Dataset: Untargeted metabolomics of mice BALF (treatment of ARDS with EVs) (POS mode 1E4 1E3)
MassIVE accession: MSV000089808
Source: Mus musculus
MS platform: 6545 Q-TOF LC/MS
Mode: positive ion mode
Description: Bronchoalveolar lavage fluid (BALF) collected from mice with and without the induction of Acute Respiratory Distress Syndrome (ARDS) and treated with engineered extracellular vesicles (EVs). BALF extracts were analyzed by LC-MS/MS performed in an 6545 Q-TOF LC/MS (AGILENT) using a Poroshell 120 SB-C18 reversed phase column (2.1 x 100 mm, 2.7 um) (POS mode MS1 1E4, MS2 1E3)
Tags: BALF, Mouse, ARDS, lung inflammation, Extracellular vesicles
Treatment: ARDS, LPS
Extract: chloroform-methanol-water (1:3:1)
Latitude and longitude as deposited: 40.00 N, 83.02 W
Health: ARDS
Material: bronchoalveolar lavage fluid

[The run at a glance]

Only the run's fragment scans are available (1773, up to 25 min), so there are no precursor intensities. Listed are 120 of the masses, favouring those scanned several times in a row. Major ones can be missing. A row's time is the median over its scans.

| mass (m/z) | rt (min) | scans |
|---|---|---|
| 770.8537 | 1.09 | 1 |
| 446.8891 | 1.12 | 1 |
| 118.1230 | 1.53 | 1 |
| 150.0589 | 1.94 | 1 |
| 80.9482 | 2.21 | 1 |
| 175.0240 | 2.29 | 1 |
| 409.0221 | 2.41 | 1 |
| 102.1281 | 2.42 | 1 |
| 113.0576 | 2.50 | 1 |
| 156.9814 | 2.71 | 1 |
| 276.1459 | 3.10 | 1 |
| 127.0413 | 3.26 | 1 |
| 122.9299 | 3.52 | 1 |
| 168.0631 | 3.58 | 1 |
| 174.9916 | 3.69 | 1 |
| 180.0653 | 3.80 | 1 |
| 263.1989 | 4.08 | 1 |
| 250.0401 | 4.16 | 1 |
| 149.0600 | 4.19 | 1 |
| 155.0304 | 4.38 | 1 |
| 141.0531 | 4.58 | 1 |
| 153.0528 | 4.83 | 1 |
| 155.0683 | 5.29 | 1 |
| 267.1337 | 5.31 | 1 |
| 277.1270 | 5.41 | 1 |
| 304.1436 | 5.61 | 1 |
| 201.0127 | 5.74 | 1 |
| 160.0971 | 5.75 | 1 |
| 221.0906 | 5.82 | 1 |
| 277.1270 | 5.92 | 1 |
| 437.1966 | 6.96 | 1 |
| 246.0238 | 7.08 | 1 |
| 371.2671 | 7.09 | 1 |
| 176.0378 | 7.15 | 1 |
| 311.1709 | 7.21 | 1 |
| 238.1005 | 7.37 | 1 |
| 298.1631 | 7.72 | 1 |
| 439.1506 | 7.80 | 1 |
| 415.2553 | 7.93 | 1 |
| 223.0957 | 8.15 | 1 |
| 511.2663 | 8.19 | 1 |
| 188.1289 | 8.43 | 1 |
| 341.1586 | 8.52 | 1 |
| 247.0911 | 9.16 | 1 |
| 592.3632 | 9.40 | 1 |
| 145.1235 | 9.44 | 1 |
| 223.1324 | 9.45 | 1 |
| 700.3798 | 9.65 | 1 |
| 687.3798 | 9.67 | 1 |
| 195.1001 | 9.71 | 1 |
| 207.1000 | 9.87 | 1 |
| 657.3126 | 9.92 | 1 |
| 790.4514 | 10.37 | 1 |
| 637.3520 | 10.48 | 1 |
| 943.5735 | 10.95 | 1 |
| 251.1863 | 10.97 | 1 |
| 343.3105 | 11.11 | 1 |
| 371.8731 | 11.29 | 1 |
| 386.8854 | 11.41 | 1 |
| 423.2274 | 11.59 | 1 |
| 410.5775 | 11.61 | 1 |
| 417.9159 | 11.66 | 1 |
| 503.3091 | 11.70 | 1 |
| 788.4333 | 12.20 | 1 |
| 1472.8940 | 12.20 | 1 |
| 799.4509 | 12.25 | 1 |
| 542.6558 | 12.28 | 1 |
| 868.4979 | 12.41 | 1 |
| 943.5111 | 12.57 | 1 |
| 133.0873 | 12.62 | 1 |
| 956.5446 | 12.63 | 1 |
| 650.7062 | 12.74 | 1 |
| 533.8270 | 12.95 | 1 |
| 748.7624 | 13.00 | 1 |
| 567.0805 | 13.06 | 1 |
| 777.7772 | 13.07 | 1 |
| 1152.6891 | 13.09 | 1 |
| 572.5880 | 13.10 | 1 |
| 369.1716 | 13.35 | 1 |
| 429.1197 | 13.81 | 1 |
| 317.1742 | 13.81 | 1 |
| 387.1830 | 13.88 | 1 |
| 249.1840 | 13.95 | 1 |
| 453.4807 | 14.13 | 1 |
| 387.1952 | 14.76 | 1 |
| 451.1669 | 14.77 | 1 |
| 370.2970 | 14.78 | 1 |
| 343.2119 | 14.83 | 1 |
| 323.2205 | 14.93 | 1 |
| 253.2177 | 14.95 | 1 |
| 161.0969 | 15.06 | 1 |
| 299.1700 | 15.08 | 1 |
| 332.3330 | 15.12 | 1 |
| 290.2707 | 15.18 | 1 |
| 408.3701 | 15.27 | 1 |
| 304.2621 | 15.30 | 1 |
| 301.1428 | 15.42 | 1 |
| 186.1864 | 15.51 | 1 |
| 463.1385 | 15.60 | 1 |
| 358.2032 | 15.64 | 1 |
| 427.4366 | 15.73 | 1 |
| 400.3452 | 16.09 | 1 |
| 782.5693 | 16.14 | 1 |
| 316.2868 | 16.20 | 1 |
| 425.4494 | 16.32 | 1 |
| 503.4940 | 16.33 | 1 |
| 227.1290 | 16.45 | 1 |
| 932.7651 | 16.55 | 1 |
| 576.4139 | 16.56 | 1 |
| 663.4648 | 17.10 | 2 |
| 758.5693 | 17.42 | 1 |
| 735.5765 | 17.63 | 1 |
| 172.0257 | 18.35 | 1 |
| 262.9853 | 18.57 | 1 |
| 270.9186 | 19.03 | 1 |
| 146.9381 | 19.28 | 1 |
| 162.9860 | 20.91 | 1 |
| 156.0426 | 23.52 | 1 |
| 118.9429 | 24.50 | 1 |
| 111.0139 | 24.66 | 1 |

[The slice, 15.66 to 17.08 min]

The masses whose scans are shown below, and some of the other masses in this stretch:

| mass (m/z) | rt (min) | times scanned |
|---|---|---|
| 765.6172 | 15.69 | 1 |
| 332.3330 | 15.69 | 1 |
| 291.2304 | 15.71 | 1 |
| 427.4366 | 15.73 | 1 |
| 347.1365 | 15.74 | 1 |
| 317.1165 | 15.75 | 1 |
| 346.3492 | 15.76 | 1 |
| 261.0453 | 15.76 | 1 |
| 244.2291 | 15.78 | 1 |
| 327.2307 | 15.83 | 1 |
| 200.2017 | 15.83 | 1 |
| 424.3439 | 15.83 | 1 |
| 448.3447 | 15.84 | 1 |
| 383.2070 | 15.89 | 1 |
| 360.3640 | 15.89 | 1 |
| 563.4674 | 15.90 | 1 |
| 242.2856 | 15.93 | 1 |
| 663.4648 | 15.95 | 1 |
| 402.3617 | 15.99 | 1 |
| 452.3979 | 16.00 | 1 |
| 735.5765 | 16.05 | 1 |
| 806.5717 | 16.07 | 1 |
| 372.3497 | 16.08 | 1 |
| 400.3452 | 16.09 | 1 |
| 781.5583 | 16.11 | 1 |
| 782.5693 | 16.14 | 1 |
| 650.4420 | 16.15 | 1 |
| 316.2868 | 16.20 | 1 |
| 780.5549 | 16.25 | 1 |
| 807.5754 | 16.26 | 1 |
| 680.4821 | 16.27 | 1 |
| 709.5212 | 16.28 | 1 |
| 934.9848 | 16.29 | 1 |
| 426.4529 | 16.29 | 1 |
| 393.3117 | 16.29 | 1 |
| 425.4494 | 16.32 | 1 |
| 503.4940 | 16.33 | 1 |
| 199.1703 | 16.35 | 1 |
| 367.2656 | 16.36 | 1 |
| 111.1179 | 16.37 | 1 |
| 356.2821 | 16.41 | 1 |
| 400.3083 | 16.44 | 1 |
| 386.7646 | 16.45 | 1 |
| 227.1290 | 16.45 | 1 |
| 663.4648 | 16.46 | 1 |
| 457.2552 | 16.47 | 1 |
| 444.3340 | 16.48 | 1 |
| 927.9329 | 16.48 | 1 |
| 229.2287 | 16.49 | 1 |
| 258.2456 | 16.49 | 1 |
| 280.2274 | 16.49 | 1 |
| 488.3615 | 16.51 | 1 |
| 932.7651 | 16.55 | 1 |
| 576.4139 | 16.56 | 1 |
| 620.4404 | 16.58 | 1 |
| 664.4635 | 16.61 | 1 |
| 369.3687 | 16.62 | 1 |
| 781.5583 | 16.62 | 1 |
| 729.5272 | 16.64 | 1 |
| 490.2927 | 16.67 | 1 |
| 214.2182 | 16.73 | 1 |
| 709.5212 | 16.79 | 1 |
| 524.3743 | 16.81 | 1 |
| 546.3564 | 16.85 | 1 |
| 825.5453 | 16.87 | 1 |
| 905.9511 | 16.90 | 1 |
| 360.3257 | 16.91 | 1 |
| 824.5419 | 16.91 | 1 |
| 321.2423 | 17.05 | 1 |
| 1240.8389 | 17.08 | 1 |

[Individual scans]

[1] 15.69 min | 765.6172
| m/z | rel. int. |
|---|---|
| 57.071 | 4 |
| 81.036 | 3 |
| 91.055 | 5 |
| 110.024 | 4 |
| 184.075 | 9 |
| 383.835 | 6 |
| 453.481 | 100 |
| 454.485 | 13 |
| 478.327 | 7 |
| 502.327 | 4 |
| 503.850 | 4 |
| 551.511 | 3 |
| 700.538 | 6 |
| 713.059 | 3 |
Probably PC 33:0, C41H82NO8P, as [M+NH4]+. Confidence 0.74.
Fragment ions:
57.071 = C4H9+
91.055 = C7H7+
110.024 = C5H4NO2+
184.075 = C5H15NO4P+
453.481 = C29H61N2O+

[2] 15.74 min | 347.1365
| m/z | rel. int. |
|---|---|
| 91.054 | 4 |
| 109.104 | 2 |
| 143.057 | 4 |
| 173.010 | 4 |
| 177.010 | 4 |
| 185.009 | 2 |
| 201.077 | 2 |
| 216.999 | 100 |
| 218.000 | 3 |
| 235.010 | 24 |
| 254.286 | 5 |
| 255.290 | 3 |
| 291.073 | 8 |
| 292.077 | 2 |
Formula candidates: C15H23O9+, score 0.65. The first would be C15H22O9 as [M+H]+. Under C15H23O9+: assigned ions: 291.073 C11H15O9+, 235.010 C7H7O9+, 216.999 C7H5O8+, 173.010 C6H5O6+.

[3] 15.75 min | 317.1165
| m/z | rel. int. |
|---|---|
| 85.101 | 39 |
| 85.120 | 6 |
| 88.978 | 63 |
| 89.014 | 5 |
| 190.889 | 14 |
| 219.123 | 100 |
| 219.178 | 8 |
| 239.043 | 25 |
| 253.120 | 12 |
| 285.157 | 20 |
Formula candidates: C14H22O6P+, score 0.51. The first would be C14H21O6P as [M+H]+.

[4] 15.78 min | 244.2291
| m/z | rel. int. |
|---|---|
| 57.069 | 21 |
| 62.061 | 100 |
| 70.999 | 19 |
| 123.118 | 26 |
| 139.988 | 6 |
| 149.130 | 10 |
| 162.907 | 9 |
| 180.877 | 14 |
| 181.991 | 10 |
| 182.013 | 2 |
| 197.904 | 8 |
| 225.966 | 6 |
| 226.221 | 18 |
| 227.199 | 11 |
Level 3: NAE 12:0 | C14H29NO2 | [M+H]+.
Fragment ions:
62.061 = C2H8NO+ (loss of C12H22O)
123.118 = C9H15+

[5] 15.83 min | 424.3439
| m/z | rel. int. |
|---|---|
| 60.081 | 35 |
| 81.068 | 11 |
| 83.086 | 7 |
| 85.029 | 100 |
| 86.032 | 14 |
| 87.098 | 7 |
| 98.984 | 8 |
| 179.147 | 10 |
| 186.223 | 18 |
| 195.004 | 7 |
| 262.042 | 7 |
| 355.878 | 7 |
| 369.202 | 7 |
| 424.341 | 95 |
Ion formula C25H46NO4+; adduct and structure open. Confidence 0.99. Likely class: Fatty Acyls.
Fragment ions:
60.081 = C3H10N+
83.086 = C6H11+
85.029 = C4H5O2+
186.223 = C12H28N+
424.341 = precursor

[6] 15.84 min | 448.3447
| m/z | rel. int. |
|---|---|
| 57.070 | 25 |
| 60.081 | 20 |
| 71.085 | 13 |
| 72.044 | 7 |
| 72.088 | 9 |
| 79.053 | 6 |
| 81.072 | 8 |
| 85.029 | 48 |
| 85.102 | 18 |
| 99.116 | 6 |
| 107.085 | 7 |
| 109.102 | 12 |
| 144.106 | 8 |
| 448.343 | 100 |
Ion formula C27H46NO4+; adduct and structure open. Confidence 0.99.
Fragment ions:
57.070 = C4H9+
60.081 = C3H10N+
71.085 = C5H11+
72.044 = C3H6NO+
85.029 = C4H5O2+
85.102 = C6H13+
109.102 = C8H13+
448.343 = precursor

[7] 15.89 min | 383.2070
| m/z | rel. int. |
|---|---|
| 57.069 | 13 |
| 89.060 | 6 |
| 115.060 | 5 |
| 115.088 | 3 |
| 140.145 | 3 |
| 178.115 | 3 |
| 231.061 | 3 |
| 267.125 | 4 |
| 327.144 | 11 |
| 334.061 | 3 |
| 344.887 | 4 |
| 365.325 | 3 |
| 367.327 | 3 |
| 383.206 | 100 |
Tentative composition C18H32NaO7+.

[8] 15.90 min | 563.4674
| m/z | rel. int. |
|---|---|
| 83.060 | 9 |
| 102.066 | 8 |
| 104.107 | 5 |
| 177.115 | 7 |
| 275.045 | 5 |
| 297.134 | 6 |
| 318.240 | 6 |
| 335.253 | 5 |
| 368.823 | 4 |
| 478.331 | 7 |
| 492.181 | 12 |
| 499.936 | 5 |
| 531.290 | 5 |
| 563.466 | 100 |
Unassigned.

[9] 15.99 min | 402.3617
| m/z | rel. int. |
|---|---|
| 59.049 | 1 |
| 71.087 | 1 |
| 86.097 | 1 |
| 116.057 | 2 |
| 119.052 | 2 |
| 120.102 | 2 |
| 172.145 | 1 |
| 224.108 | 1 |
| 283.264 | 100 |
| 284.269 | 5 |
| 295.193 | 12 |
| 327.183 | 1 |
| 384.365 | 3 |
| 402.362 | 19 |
[M]+ of C23H48NO4; a weak lead is 2-hexadecanoyloxyethyl-bis(2-hydroxyethyl)-methylazanium, CCCCCCCCCCCCCCCC(=O)OCC[N+](C)(CCO)CCO or something close to it. A better scan would help confirm this. Confidence 0.52.
Fragment ions:
283.264 = C18H35O2+ (loss of C5H13NO2)
402.362 = precursor

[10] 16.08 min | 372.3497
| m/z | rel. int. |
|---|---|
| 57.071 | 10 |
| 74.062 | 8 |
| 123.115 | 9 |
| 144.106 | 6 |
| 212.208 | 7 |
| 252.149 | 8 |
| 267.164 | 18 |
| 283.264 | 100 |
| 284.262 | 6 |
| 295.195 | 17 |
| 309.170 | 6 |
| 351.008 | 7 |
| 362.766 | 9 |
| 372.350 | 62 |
Tentative composition C22H46NO3+. Confidence 0.87.
Fragment ions:
57.071 = C4H9+
283.264 = C18H35O2+ (loss of C4H11NO)
372.350 = precursor

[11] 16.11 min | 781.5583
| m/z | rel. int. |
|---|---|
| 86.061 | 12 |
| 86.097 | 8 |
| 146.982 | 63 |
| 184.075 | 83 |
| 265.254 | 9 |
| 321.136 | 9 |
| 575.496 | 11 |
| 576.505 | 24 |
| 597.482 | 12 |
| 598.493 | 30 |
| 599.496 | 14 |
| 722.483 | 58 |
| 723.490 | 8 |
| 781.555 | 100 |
Tentative composition C42H80NNaO8P+. What was isolated is the M+1 isotope of that ion.

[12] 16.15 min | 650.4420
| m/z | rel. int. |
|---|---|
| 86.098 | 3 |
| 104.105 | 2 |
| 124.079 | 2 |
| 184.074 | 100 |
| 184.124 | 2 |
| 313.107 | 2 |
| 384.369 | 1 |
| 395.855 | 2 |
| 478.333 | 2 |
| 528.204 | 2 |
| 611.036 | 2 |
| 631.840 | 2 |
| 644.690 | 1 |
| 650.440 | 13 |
Ion formula C33H65NO9P+; adduct and structure open. Confidence 0.96. Likely class: Glycerophospholipids. A better scan would help confirm this.
Fragment ions:
184.074 = C5H15NO4P+
650.440 = precursor

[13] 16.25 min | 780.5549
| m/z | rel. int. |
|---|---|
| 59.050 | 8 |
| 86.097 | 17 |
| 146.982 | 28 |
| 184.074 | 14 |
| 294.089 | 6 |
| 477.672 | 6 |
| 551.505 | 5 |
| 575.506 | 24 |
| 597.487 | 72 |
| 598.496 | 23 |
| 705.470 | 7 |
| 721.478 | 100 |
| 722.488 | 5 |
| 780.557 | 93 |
C42H80NNaO8P+; most likely C42H80NO8P as [M+Na]+. No structure assigned. Confidence 0.70. Likely class: Glycerophospholipids.
Fragment ions:
59.050 = C3H7O+
86.097 = C5H12N+
146.982 = C2H5NaO4P+
721.478 = C39H71NaO8P+ (loss of C3H9N)
780.557 = precursor

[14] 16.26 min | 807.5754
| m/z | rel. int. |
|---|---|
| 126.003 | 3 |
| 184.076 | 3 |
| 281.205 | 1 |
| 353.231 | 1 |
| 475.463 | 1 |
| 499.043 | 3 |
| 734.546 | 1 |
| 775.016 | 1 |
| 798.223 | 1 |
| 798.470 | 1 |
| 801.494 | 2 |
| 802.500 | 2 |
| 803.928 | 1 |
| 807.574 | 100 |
Tentative composition C46H81NO8P+. What was isolated is the M+1 isotope of that ion.

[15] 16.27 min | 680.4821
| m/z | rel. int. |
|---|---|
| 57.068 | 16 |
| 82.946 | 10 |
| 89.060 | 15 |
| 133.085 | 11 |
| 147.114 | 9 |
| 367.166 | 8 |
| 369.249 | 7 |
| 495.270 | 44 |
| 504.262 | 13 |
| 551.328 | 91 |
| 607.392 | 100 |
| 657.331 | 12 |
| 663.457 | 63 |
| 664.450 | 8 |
Tentative composition C42H67NO4P+. Confidence 0.65.
Fragment ions:
495.270 = C30H40O4P+ (loss of C12H27N)
551.328 = C34H48O4P+ (loss of C8H19N)
607.392 = C38H56O4P+ (loss of C4H11N)
663.457 = C42H64O4P+ (loss of NH3)
664.450 = C41H63NO4P+ (loss of CH4)

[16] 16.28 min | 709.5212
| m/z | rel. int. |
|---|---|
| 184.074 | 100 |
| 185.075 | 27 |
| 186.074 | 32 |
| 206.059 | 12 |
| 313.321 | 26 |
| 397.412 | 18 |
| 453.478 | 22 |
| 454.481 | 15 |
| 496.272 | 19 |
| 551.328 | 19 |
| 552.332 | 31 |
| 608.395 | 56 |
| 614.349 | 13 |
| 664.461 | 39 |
Losses from the precursor: C2H7N to 664.461.

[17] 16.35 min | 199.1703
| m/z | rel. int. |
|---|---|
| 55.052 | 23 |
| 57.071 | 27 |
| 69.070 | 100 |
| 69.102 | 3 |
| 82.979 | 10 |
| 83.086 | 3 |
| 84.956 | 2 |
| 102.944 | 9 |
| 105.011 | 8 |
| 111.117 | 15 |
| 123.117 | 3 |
Ion formula C12H23O2+; adduct and structure open. A better scan would help confirm this. Confidence 0.98.
Fragment ions:
69.070 = C5H9+ (loss of C7H14O2)
111.117 = C8H15+ (loss of C4H8O2)
Possible structures for C12H24O3 [M+H-H2O]+ (probability):
CC(C)C(=O)OCC(C)(C)C(O)C(C)C, p=0.15
other, p=0.85

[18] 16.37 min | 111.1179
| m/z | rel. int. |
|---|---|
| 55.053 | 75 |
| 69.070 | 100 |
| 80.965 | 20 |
Ion formula C8H15+; adduct and structure open. Confidence 0.92.
Fragment ions:
69.070 = C5H9+ (loss of C3H6)

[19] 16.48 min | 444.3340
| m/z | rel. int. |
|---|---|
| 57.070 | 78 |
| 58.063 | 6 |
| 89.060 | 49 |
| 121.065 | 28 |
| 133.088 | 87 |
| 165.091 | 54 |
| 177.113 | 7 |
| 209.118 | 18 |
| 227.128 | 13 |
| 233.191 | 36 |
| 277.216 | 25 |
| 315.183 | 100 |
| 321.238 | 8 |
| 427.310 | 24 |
Likely CC(C)(C)CC(C)(C)c1ccc(OCCOCCOCCOCCOCCO)cc1 (C24H42O6, [M+NH4]+). Confidence 0.76. Likely class: Benzene and substituted derivatives.
Fragment ions:
57.070 = C4H9+
121.065 = C8H9O+
165.091 = C10H13O2+
209.118 = C12H17O3+
227.128 = C12H19O4+
233.191 = C16H25O+
315.183 = C16H27O6+ (loss of C8H19N)
Possible structures for C24H42O6 [M+NH4]+ (probability):
CC(C)(C)CC(C)(C)c1ccc(OCCOCCOCCOCCOCCO)cc1, p=0.76
other, p=0.24

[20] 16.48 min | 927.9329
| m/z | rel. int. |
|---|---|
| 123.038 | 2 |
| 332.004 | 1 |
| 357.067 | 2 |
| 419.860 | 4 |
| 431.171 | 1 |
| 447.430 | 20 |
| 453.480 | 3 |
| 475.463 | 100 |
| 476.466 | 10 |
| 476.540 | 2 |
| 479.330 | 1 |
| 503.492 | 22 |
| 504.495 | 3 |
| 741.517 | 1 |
[2M+Na]+ of C29H60N2O; a weak lead is 1-dodecyl-3-hexadecylurea, CCCCCCCCCCCCCCCCNC(=O)NCCCCCCCCCCCC or something close to it. Another ion of the same compound would help confirm this. Confidence 0.50.
Fragment ions:
447.430 = C27H56N2NaO+
503.492 = C31H64N2NaO+

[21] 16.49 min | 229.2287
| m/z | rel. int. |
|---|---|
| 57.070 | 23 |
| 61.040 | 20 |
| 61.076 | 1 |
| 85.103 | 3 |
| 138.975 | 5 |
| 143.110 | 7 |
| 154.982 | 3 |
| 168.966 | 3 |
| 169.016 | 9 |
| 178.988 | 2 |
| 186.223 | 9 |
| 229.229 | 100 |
[M+H]+ of C13H28N2O; a weak lead is dodecylurea, CCCCCCCCCCCCNC(N)=O or something close to it. A better scan would help confirm this. Confidence 0.69.
Fragment ions:
57.070 = C4H9+ (loss of C9H20N2O)
186.223 = C12H28N+ (loss of HNCO)
229.229 = precursor

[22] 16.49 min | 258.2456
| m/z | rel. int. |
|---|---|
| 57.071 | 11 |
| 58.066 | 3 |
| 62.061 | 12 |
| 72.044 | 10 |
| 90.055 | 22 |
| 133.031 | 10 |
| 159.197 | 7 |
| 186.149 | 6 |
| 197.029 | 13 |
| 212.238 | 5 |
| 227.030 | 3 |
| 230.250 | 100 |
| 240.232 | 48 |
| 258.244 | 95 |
Tentative composition C15H32NO2+. A better scan would help confirm this.

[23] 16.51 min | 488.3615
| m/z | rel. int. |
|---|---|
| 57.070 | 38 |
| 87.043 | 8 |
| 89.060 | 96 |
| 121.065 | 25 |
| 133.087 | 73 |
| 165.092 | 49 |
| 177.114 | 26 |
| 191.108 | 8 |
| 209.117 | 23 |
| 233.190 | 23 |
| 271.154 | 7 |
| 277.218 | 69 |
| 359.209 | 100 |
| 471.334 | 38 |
Likely CC(C)(C)CC(C)(C)c1ccc(OCCOCCOCCOCCOCCOCCO)cc1 (C26H46O7, [M+NH4]+). Confidence 0.78. Likely class: Benzene and substituted derivatives.
Fragment ions:
57.070 = C4H9+
121.065 = C8H9O+
165.092 = C10H13O2+
191.108 = C12H15O2+
271.154 = C14H23O5+
359.209 = C18H31O7+ (loss of C8H19N)
471.334 = C26H47O7+ (loss of NH3)
Possible structures for C26H46O7 [M+NH4]+ (probability):
CC(C)(C)CC(C)(C)c1ccc(OCCOCCOCCOCCOCCOCCO)cc1, p=0.78
other, p=0.22

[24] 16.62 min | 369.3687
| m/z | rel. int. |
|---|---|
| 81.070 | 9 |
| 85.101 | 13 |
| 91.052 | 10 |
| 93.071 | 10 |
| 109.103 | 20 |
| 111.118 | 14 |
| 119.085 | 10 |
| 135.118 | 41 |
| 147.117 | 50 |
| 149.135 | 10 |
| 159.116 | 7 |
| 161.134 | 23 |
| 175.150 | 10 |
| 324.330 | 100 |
No confident match or formula.

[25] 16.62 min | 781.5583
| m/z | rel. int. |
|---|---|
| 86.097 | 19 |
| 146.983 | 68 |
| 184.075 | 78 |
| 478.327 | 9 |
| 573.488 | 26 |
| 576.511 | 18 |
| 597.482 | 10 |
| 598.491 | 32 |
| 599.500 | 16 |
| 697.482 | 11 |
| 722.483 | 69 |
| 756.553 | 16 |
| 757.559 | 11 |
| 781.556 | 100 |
Losses from the precursor: C3H9N to 722.483.

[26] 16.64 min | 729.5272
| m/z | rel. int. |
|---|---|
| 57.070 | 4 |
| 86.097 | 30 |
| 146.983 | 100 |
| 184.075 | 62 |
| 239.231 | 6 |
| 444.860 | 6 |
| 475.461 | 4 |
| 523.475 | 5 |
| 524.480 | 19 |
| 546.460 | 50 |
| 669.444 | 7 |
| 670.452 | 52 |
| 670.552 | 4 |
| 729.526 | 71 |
A weak lead: PC 30:0, C38H76NO8P, [M+Na]+. What was isolated is the M+1 isotope of that ion. Confidence 0.68.

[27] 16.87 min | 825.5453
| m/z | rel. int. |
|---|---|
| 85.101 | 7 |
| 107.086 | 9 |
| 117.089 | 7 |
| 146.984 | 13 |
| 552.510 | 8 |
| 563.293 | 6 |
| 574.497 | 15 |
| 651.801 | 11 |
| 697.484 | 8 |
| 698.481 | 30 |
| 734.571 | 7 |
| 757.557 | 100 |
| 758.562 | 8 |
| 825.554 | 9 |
No annotation.

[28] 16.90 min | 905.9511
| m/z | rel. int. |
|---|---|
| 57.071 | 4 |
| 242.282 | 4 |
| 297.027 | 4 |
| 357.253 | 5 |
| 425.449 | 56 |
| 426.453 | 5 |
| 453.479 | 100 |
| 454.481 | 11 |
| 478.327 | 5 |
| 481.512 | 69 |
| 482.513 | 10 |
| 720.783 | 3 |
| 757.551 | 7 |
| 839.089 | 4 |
[2M+H]+ of C29H60N2O; a weak lead is 1-dodecyl-3-hexadecylurea, CCCCCCCCCCCCCCCCNC(=O)NCCCCCCCCCCCC or something close to it. Another ion of the same compound would help confirm this. Confidence 0.59.
Fragment ions:
425.449 = C27H57N2O+
453.479 = C29H61N2O+
481.512 = C31H65N2O+

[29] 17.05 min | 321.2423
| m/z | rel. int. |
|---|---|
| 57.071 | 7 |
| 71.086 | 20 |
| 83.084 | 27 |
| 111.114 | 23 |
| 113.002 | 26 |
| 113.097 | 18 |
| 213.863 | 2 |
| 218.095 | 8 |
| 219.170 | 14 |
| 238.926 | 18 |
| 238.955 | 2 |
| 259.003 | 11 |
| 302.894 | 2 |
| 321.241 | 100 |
Tentative composition C18H34NaO3+. Another ion of the same compound would help confirm this.

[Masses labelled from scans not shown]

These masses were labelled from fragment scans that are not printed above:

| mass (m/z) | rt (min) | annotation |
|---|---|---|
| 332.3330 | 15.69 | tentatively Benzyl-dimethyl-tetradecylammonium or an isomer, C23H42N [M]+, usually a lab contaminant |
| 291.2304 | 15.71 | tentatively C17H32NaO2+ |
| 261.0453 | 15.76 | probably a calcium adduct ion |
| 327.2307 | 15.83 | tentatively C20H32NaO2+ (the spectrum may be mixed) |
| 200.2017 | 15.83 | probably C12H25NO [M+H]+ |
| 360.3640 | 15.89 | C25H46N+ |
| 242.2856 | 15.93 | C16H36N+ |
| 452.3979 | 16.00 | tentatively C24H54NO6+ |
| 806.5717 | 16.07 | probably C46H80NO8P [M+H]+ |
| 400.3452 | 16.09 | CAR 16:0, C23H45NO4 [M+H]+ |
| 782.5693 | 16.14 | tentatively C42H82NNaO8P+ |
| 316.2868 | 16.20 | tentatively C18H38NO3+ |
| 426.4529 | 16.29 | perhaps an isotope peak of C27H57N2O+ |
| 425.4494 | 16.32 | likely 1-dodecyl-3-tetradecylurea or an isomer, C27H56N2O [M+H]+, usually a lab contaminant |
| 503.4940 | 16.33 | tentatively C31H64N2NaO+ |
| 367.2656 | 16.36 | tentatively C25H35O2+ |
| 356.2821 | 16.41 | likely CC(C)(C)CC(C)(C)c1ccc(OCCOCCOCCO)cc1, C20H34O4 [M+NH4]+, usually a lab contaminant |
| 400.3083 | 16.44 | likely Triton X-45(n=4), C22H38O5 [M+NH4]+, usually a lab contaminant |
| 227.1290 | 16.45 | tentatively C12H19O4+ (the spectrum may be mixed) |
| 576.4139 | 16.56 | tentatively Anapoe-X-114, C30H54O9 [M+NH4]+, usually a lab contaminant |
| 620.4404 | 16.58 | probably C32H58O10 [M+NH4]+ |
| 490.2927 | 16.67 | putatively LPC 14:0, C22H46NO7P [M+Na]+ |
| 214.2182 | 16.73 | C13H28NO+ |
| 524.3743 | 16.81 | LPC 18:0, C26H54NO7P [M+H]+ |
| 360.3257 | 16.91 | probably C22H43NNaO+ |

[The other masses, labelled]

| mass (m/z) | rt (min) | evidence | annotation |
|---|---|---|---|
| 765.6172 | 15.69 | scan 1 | likely PC 33:0, C41H82NO8P [M+NH4]+ |
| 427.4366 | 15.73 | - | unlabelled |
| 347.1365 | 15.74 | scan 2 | unlabelled |
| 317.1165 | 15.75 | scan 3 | unlabelled |
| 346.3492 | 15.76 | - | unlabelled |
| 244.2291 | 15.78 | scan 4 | NAE 12:0, C14H29NO2 [M+H]+ |
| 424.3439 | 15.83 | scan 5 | C25H46NO4+ |
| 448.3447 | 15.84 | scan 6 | C27H46NO4+ |
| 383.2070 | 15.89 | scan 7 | tentatively C18H32NaO7+ |
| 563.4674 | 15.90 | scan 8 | unlabelled |
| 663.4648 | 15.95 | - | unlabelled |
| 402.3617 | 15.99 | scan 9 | tentatively 2-hexadecanoyloxyethyl-bis(2-hydroxyethyl)-methylazanium or an isomer, C23H48NO4 [M]+, usually a lab contaminant |
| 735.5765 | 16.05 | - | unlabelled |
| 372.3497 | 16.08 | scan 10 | tentatively C22H46NO3+ |
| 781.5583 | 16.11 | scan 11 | perhaps an isotope peak of C42H80NNaO8P+ |
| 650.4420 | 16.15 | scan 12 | probably C33H65NO9P+ |
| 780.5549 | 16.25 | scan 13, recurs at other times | probably C42H80NO8P [M+Na]+ (perhaps background, or a peak's tail) |
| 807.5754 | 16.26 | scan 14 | perhaps an isotope peak of C46H81NO8P+ |
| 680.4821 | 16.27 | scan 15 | tentatively C42H67NO4P+ |
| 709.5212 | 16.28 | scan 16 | unlabelled |
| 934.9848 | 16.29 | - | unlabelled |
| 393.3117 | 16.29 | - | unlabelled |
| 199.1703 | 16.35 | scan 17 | probably C12H23O2+ |
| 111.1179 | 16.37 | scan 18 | C8H15+ |
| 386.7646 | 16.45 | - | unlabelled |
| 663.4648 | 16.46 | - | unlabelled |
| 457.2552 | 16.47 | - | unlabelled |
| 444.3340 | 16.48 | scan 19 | likely CC(C)(C)CC(C)(C)c1ccc(OCCOCCOCCOCCOCCO)cc1, C24H42O6 [M+NH4]+, usually a lab contaminant |
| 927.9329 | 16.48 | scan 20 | tentatively 1-dodecyl-3-hexadecylurea or an isomer, C29H60N2O [2M+Na]+, usually a lab contaminant |
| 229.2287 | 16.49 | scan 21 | tentatively dodecylurea or an isomer, C13H28N2O [M+H]+, usually a lab contaminant |
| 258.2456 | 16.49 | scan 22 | tentatively C15H32NO2+ |
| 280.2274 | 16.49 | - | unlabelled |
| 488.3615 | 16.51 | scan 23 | likely CC(C)(C)CC(C)(C)c1ccc(OCCOCCOCCOCCOCCOCCO)cc1, C26H46O7 [M+NH4]+, usually a lab contaminant |
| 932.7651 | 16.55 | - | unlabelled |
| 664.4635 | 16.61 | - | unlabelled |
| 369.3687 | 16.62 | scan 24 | unlabelled |
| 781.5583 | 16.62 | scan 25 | unlabelled |
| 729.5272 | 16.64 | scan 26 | perhaps an isotope peak of C38H76NNaO8P+ |
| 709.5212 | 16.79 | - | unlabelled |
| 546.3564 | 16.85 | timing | probably [M+Na]+ of the molecule that gives 524.3743 (LPC 18:0) |
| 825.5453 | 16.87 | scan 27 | unlabelled |
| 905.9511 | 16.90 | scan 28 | tentatively 1-dodecyl-3-hexadecylurea or an isomer, C29H60N2O [2M+H]+, usually a lab contaminant |
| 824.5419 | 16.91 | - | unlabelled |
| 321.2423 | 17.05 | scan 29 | tentatively C18H34NaO3+ |
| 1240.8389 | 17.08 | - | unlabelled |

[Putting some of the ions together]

- At 16.81 min, 2 masses probably come from one molecule, LPC 18:0 (C26H54NO7P): 524.3743 [M+H]+ and 546.3564 [M+Na]+.